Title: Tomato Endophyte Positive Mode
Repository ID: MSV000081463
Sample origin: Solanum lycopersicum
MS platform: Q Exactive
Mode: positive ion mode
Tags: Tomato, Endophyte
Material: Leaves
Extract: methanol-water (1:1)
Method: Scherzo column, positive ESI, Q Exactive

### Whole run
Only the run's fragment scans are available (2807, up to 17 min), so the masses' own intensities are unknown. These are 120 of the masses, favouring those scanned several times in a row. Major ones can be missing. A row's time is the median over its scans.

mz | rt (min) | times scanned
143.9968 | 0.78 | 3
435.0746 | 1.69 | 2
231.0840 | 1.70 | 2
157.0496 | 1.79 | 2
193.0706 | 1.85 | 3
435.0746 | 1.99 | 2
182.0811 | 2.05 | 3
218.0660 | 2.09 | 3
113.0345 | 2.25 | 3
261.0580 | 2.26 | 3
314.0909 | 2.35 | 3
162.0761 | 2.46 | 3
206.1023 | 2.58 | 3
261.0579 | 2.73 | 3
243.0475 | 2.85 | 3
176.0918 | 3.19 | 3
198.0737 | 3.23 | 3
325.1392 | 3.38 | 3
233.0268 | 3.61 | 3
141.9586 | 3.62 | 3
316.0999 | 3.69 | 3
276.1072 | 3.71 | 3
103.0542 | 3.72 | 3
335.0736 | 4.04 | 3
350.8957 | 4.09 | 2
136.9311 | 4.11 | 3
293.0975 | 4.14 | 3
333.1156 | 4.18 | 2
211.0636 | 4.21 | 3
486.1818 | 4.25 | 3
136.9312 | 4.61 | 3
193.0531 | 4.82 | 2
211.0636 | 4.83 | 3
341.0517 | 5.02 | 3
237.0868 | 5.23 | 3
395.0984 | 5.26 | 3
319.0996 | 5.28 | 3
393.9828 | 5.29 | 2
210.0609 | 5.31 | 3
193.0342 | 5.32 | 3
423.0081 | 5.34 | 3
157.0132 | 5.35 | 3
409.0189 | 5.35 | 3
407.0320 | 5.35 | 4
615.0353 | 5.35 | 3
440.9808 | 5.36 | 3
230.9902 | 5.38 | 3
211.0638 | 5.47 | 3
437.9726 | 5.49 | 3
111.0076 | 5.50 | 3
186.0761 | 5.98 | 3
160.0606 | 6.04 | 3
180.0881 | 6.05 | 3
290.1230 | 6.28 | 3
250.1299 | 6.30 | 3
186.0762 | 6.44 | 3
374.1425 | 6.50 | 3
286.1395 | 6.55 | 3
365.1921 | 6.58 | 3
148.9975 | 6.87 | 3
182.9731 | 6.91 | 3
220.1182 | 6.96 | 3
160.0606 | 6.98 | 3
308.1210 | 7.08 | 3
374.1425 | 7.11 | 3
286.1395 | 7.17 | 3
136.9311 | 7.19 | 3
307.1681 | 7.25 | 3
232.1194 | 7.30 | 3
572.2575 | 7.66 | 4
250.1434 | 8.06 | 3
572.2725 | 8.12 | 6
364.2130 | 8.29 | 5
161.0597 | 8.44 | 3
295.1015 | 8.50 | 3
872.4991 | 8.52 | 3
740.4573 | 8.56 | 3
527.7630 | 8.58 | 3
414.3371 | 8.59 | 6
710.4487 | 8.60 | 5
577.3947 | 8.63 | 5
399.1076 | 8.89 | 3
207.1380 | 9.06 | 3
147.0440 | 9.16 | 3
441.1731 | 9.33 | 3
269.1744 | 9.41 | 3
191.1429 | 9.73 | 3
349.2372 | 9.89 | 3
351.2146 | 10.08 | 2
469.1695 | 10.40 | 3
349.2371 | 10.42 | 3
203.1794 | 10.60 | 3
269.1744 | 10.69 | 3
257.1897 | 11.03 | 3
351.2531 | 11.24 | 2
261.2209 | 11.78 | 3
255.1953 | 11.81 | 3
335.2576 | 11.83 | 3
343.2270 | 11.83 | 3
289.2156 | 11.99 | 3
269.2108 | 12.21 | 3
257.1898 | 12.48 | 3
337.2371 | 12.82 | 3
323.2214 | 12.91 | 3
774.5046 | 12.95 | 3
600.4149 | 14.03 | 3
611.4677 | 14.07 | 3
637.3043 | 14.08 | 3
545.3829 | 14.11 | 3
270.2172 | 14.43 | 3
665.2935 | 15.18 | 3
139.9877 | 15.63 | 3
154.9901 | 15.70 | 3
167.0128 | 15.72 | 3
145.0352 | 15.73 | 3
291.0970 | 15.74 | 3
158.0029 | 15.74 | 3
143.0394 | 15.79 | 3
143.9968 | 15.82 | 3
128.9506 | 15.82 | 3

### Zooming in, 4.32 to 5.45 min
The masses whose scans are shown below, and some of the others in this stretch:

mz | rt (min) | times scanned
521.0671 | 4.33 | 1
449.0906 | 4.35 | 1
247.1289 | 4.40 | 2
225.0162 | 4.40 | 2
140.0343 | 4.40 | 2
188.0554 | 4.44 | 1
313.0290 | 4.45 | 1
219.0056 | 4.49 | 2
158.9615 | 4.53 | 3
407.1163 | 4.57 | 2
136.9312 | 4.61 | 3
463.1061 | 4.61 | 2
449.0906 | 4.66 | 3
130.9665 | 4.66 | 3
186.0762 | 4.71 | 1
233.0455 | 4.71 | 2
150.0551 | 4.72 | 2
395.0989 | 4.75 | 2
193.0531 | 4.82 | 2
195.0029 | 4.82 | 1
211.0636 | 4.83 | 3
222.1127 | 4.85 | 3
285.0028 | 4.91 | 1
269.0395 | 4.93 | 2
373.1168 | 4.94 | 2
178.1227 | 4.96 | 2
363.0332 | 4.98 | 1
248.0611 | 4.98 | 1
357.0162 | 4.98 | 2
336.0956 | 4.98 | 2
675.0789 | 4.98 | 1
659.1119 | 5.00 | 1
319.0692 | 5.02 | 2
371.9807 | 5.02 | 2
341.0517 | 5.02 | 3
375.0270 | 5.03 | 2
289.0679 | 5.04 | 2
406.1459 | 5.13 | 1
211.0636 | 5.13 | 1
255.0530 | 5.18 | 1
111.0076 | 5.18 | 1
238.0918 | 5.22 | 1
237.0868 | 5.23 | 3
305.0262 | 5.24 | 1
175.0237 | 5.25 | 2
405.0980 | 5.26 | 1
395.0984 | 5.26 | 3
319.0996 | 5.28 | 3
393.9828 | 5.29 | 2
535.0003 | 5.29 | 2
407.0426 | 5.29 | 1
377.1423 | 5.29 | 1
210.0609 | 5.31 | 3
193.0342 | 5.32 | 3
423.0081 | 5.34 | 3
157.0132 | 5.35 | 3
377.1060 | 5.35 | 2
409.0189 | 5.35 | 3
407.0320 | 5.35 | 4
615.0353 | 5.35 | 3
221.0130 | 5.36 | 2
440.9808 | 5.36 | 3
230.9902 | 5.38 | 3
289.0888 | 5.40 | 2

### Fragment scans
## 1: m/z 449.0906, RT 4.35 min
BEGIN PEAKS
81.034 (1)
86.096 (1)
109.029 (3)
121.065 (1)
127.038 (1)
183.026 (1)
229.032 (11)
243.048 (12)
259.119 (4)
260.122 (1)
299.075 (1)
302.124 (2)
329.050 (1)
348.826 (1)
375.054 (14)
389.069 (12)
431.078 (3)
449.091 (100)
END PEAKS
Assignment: Best ion formula, uncertain: C15H22NaO14+.
Assigned peaks: 81.034: C5H5O+; 109.029: C6H5O2+; 121.065: C8H9O+; 127.038: C6H7O3+; 183.026: C6H8NaO5+; 229.032: C7H10NaO7+; 243.048: C8H12NaO7+; 299.075: C11H16NaO8+; 329.050: C13H13O10+; 375.054: C12H16NaO12+ (loss of C3H6O2); 389.069: C13H18NaO12+ (loss of C2H4O2); 431.078: C15H20NaO13+ (loss of H2O); 449.091: C15H22NaO14+ precursor

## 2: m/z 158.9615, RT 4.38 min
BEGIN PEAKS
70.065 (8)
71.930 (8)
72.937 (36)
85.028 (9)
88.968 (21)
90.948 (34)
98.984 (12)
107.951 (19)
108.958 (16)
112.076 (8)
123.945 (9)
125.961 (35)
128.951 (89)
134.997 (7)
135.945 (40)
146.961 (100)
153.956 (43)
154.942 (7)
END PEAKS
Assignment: Reads as salt cluster ion.

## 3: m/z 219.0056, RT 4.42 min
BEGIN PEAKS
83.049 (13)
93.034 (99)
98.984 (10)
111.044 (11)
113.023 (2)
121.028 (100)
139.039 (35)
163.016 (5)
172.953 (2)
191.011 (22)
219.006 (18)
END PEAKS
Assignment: C7H8O6P+; most likely C7H7O6P as [M+H]+. No structure assigned.
Assigned peaks: 83.049: C5H7O+; 93.034: C6H5O+; 98.984: H4O4P+; 111.044: C6H7O2+; 121.028: C7H5O2+ (loss of H3PO4); 139.039: C7H7O3+ (loss of HPO3); 163.016: C5H8O4P+ (loss of C2O2); 191.011: C6H8O5P+ (loss of CO); 219.006: C7H8O6P+ precursor

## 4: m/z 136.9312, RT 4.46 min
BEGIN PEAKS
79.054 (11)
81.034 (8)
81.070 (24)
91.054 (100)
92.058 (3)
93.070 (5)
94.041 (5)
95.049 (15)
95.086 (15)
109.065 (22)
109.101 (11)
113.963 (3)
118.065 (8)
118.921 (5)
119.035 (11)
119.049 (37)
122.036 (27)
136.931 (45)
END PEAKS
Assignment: No confident match or formula.

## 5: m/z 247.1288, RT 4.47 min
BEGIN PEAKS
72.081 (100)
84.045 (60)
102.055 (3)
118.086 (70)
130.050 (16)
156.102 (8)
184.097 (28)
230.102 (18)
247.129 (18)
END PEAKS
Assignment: [M+H]+ of C10H18N2O5, probably gamma-glutamylvaline, CC(C)C(NC(=O)CCC(N)C(=O)O)C(=O)O. Class: Carboxylic acids and derivatives.
Assigned peaks: 72.081: C4H10N+ valine immonium; 84.045: C4H6NO+; 118.086: C5H12NO2+ (piece *NC(C(=O)O)C(C)C); 130.050: C5H8NO3+ (piece *C(=O)CCC(N)C(=O)O); 156.102: C8H14NO2+ (loss of C2H5NO3); 184.097: C9H14NO3+ (loss of CH5NO2); 230.102: C10H16NO5+ (loss of NH3); 247.129: C10H19N2O5+ precursor
Possible structures for C10H18N2O5 [M+H]+ (probability): 71% gamma-glutamylvaline, CC(C)C(NC(=O)CCC(N)C(=O)O)C(=O)O; 4% 2-amino-5-[[(1S)-1-carboxybutyl]amino]-5-oxopentanoic acid, CCCC(NC(=O)CCC(N)C(=O)O)C(=O)O; 25% not listed

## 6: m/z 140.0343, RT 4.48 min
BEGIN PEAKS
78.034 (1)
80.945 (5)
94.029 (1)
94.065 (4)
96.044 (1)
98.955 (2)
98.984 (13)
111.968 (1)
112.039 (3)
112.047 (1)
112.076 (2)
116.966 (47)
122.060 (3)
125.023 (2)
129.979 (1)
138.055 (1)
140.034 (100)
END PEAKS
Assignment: Best ion formula, uncertain: C6H6NO3+.

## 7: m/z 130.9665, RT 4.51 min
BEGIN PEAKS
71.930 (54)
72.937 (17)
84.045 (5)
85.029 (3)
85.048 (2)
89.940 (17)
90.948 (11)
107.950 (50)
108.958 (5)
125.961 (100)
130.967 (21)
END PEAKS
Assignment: Reads as inorganic or metal-containing ion.

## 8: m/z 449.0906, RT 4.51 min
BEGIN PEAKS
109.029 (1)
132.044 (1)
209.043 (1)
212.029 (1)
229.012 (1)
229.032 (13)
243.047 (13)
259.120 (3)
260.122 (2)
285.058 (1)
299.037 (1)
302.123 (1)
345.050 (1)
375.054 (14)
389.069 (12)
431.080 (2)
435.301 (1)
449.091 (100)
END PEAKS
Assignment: C15H22NaO14+; most likely C15H22O14 as [M+Na]+. No structure assigned. A better scan would help confirm this.
Assigned peaks: 109.029: C6H5O2+; 229.032: C7H10NaO7+; 243.047: C8H12NaO7+; 285.058: C10H14NaO8+; 375.054: C12H16NaO12+ (loss of C3H6O2); 389.069: C13H18NaO12+ (loss of C2H4O2); 431.080: C15H20NaO13+ (loss of H2O); 449.091: C15H22NaO14+ precursor

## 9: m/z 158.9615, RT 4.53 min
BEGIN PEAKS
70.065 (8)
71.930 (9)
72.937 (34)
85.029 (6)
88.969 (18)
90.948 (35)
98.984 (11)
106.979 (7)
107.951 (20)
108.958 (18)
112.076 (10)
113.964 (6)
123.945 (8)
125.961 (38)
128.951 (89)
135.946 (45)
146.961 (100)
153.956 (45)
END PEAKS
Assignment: Reads as salt cluster ion.

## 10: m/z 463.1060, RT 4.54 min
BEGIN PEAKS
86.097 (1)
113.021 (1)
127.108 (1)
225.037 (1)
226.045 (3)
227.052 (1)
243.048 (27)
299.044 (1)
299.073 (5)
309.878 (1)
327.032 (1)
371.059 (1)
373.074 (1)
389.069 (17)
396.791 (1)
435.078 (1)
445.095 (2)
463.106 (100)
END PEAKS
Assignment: Best ion formula, uncertain: C16H24NaO14+.
Assigned peaks: 225.037: C8H10NaO6+; 243.048: C8H12NaO7+; 299.073: C11H16NaO8+; 389.069: C13H18NaO12+ (loss of C3H6O2); 445.095: C16H22NaO13+ (loss of H2O); 463.106: C16H24NaO14+ precursor

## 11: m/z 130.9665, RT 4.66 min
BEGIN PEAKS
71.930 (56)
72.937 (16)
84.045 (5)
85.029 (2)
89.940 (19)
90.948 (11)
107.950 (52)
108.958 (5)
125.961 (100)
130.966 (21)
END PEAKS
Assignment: Reads as inorganic or metal-containing ion.

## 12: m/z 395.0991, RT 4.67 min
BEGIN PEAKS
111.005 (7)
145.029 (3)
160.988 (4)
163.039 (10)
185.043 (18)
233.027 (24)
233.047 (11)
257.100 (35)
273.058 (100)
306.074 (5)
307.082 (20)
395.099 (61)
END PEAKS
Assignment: C13H24NaO10S+; most likely C13H24O10S as [M+Na]+. No structure assigned.
Assigned peaks: 111.005: C3H4NaO3+; 163.039: C9H7O3+; 233.027: C6H10NaO8+; 257.100: C10H18NaO6+; 273.058: C9H14NaO8+; 307.082: C10H20NaO7S+ (loss of C3H4O3); 395.099: C13H24NaO10S+ precursor

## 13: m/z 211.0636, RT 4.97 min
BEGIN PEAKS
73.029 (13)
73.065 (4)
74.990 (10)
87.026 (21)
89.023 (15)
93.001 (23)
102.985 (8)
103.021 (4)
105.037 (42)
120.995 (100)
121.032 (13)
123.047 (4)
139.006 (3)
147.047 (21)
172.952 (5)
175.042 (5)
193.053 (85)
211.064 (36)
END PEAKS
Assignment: C7H15O5S+; most likely C7H14O5S as [M+H]+. No structure assigned.
Assigned peaks: 73.029: C3H5O2+; 74.990: C2H3OS+; 87.026: C4H7S+; 89.023: C3H5O3+; 93.001: C2H5O2S+; 102.985: C3H3O2S+; 103.021: C4H7OS+; 105.037: C4H9OS+; 120.995: C3H5O3S+ (loss of C4H10O2); 121.032: C4H9O2S+ (loss of C3H6O3); 123.047: C4H11O2S+ (loss of C3H4O3); 147.047: C6H11O2S+ (loss of CH2O2 + H2O); 175.042: C7H11O3S+ (loss of 2 H2O); 193.053: C7H13O4S+ (loss of H2O); 211.064: C7H15O5S+ precursor

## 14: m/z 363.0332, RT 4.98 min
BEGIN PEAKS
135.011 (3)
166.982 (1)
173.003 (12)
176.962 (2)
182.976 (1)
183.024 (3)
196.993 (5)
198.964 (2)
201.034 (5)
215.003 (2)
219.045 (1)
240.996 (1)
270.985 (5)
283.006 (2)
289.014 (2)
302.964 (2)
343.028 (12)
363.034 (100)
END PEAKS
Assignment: Best ion formula, uncertain: C16H11O10+. May be an in-source fragment.

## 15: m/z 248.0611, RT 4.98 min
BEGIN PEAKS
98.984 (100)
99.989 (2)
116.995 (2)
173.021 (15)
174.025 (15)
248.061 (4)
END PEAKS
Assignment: Best ion formula, uncertain: C6H16O8P+. What was isolated is the M+1 isotope of that ion.

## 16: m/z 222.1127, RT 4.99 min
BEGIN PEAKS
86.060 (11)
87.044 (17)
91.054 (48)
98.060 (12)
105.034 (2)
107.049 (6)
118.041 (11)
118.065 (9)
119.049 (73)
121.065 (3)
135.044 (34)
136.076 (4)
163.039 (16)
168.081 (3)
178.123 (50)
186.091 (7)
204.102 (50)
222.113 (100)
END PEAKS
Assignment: C12H16NO3+; most likely C12H15NO3 as [M+H]+. No structure assigned.
Assigned peaks: 86.060: C4H8NO+; 87.044: C4H7O2+; 91.054: C7H7+; 98.060: C5H8NO+; 107.049: C7H7O+; 118.041: C8H6O+•; 118.065: C8H8N+; 119.049: C8H7O+; 135.044: C8H7O2+ (loss of C4H9NO); 136.076: C8H10NO+ (loss of C4H6O2); 163.039: C9H7O3+ (loss of C3H9N); 178.123: C11H16NO+ (loss of CO2); 186.091: C12H12NO+ (loss of 2 H2O); 204.102: C12H14NO2+ (loss of H2O); 222.113: C12H16NO3+ precursor

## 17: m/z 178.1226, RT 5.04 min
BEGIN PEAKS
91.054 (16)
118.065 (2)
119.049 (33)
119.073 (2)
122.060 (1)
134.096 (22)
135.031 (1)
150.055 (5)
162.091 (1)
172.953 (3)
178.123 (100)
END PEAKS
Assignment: Composition C11H16NO+; not identified further.
Assigned peaks: 91.054: C7H7+ (loss of C4H9NO); 118.065: C8H8N+ (loss of C3H8O); 119.049: C8H7O+ (loss of C3H9N); 134.096: C9H12N+ (loss of C2H4O); 178.123: C11H16NO+ precursor
Possible structures for C11H16NO [M]+ (probability): 25% (2-formylphenyl)methyl-trimethylazanium, C[N+](C)(C)Cc1ccccc1C=O; 6% [(E)-2-(4-hydroxyphenyl)ethenyl]-trimethylazanium, C[N+](C)(C)C=Cc1ccc(O)cc1; 5% trimethyl(phenacyl)azanium, C[N+](C)(C)CC(=O)c1ccccc1; 4% trimethyl-(4-methylbenzoyl)azanium, Cc1ccc(C(=O)[N+](C)(C)C)cc1; 60% not listed

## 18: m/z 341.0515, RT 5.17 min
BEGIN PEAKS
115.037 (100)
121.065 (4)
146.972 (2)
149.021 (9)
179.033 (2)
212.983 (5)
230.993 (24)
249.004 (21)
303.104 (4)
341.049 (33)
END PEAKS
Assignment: [M+Na]+ of C9H18O10S; probably O=S(=O)(O)CC1OC(OCC(O)CO)C(O)C(O)C1O or a near isomer. Class: Glycerolipids.
Assigned peaks: 115.037: C3H8NaO3+; 249.004: C6H10NaO7S+ (loss of C3H8O3); 341.049: C9H18NaO10S+ precursor

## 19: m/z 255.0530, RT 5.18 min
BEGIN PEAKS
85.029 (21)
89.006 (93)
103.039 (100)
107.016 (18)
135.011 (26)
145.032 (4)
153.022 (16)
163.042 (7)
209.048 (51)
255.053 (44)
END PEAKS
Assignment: Losses from the precursor: CH2O2 to 209.048. Ranked ion formulas (unconfirmed): C8H15O7S+, score 0.76. If C8H15O7S+: assigned product ions: 209.048 C7H13O5S+, 163.042 C6H11O3S+, 153.022 C4H9O4S+, 145.032 C6H9O2S+, 135.011 C4H7O3S+, 107.016 C3H7O2S+, 103.039 C4H7O3+, 89.006 C3H5OS+, 85.029 C4H5O2+.

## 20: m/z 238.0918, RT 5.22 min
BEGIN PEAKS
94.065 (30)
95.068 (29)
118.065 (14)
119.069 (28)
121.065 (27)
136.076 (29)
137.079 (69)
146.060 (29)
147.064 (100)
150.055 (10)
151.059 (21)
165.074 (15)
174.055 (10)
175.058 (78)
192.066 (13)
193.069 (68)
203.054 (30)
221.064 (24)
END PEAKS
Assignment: Low-mass fragments fit 118.065 C8H8N+.

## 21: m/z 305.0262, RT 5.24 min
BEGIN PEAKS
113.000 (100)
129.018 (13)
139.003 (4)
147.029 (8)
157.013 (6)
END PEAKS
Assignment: Ranked ion formulas (unconfirmed): C7H14O11P+, score 0.53; C12H10NaO8+, score 0.43. If C7H14O11P+: assigned ions: 157.013 C6H5O5+, 147.029 C5H7O5+, 129.018 C5H5O4+, 113.000 CH6O4P+.

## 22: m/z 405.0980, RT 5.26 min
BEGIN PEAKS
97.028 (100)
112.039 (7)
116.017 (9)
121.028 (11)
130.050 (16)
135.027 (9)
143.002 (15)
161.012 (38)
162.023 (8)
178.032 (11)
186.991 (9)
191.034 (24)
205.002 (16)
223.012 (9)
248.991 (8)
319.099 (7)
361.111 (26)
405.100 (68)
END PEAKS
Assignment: Probably not a sample metabolite as such: calcium adduct ion, CaC11H27NO10S+.

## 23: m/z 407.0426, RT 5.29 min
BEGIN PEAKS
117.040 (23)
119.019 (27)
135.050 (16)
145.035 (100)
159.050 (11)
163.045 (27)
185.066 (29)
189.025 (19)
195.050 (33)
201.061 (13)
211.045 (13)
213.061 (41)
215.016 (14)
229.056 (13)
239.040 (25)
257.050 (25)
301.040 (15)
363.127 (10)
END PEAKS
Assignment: Composition C12H16NaO14+; not identified further. Class: Carboxylic acids and derivatives. Another ion of the same compound would help confirm this.
Assigned peaks: 185.066: C5H13O7+; 195.050: C6H11O7+; 201.061: C5H13O8+; 211.045: C6H11O8+; 213.061: C6H13O8+; 215.016: C6H8NaO7+; 229.056: C6H13O9+; 239.040: C7H11O9+; 257.050: C7H13O10+; 301.040: C8H13O12+

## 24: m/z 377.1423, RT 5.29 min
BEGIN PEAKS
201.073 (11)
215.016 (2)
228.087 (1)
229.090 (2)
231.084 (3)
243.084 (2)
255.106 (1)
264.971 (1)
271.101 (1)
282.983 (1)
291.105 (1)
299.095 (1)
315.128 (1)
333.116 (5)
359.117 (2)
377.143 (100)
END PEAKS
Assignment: Losses from the precursor: C6H6 to 299.095, C6H10O4 to 231.084. Ranked ion formulas (unconfirmed): C20H25O5S+, score 0.10.

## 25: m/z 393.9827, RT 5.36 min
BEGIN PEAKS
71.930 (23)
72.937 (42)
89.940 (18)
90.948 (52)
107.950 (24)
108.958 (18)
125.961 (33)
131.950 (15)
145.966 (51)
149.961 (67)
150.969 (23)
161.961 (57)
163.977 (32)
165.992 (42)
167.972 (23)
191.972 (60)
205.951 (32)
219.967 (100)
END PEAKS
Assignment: Reads as inorganic or metal-containing ion.

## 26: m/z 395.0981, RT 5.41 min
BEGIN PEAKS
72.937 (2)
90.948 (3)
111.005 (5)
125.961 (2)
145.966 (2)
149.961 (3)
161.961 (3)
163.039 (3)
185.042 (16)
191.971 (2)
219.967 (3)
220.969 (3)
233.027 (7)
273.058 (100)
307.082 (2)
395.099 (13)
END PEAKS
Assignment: Best ion formula, uncertain: C13H24NaO10S+.
Assigned peaks: 111.005: C3H4NaO3+; 233.027: C6H10NaO8+; 273.058: C9H14NaO8+; 395.099: C13H24NaO10S+ precursor

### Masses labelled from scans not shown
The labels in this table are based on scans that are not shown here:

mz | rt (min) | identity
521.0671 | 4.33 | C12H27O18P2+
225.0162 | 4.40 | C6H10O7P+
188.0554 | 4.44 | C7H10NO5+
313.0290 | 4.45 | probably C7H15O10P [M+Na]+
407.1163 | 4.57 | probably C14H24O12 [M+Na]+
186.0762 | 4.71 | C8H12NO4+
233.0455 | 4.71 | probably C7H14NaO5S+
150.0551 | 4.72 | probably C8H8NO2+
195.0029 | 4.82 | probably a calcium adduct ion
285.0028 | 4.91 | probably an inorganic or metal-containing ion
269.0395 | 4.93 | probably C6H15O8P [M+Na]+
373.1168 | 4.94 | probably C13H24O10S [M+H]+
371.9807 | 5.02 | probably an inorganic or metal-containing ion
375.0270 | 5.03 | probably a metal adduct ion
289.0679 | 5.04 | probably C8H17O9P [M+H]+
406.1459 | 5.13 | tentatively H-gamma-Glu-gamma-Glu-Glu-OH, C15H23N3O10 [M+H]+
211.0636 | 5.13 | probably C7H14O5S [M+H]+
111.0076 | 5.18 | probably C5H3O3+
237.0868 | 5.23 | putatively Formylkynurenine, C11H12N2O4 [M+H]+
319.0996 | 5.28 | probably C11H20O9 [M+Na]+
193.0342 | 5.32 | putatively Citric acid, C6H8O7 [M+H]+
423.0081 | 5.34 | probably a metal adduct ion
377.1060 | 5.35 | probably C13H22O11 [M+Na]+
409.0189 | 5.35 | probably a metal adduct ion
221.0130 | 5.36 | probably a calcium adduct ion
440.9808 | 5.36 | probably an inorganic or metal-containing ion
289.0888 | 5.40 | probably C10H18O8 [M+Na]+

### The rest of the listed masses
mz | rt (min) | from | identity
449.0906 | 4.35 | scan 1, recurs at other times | tentatively C15H22NaO14+ (perhaps background, or a peak's tail)
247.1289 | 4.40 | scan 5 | likely gamma-glutamylvaline, C10H18N2O5 [M+H]+
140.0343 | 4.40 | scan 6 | tentatively C6H6NO3+
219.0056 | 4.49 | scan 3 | probably C7H7O6P [M+H]+
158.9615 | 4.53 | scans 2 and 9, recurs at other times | probably a salt cluster ion (perhaps background, or a peak's tail)
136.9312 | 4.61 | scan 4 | unlabelled
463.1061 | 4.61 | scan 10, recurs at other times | tentatively C16H24NaO14+ (perhaps background, or a peak's tail)
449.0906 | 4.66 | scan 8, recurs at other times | probably C15H22O14 [M+Na]+ (perhaps background, or a peak's tail)
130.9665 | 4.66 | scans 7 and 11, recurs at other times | probably an inorganic or metal-containing ion (perhaps background, or a peak's tail)
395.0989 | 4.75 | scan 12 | probably C13H24O10S [M+Na]+
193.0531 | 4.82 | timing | probably [M+H-H2O]+ of the molecule that gives 211.0636 (C7H14O5S)
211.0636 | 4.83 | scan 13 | probably C7H14O5S [M+H]+
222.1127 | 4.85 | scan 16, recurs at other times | probably C12H15NO3 [M+H]+ (perhaps background, or a peak's tail)
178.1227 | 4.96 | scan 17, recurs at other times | C11H16NO+ (perhaps background, or a peak's tail)
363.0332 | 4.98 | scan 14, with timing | tentatively C16H11O10+, though it may just be [M+2Na-H]+ of the molecule that gives 341.0517 (likely O=S(=O)(O)CC1OC(OCC(O)CO)C(O)C(O)C1O or an isomer)
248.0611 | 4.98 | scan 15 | perhaps an isotope peak of C6H16O8P+
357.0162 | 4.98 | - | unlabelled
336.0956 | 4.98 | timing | probably [M+NH4]+ of the molecule that gives 341.0517 (likely O=S(=O)(O)CC1OC(OCC(O)CO)C(O)C(O)C1O or an isomer)
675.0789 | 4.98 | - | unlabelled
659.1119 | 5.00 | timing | probably [2M+Na]+ of the molecule that gives 341.0517 (likely O=S(=O)(O)CC1OC(OCC(O)CO)C(O)C(O)C1O or an isomer)
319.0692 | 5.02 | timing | probably [M+H]+ of the molecule that gives 341.0517 (likely O=S(=O)(O)CC1OC(OCC(O)CO)C(O)C(O)C1O or an isomer)
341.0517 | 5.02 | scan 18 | likely O=S(=O)(O)CC1OC(OCC(O)CO)C(O)C(O)C1O or an isomer, C9H18O10S [M+Na]+
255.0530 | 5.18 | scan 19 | unlabelled
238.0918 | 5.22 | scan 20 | unlabelled
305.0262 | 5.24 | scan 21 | unlabelled
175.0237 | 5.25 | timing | probably [M+H-H2O]+ of the molecule that gives 193.0342 (putatively Citric acid)
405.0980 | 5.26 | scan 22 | probably a calcium adduct ion
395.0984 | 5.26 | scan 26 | tentatively C13H24NaO10S+
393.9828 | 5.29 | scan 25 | probably an inorganic or metal-containing ion
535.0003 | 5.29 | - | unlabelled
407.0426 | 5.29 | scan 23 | probably C12H16NaO14+
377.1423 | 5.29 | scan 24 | unlabelled
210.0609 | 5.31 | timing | probably [M+NH4]+ of the molecule that gives 193.0342 (putatively Citric acid)
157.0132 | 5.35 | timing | probably [M+H-2H2O]+ of the molecule that gives 193.0342 (putatively Citric acid)
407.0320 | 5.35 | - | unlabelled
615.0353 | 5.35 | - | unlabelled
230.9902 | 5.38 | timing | probably [M+K]+ of the molecule that gives 193.0342 (putatively Citric acid)

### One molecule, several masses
- At 4.83 min, 2 masses probably come from one molecule, C7H14O5S: 211.0636 [M+H]+ and 193.0531 [M+H-H2O]+.
- At 5.02 min, 4 masses probably come from one molecule, likely O=S(=O)(O)CC1OC(OCC(O)CO)C(O)C(O)C1O or an isomer (C9H18O10S): 341.0517 [M+Na]+, 319.0692 [M+H]+, 336.0956 [M+NH4]+ and 659.1119 [2M+Na]+.
- At 5.32 min, 5 masses probably come from one molecule, putatively Citric acid (C6H8O7): 193.0342 [M+H]+, 210.0609 [M+NH4]+, 230.9902 [M+K]+, 175.0237 [M+H-H2O]+ and 157.0132 [M+H-2H2O]+.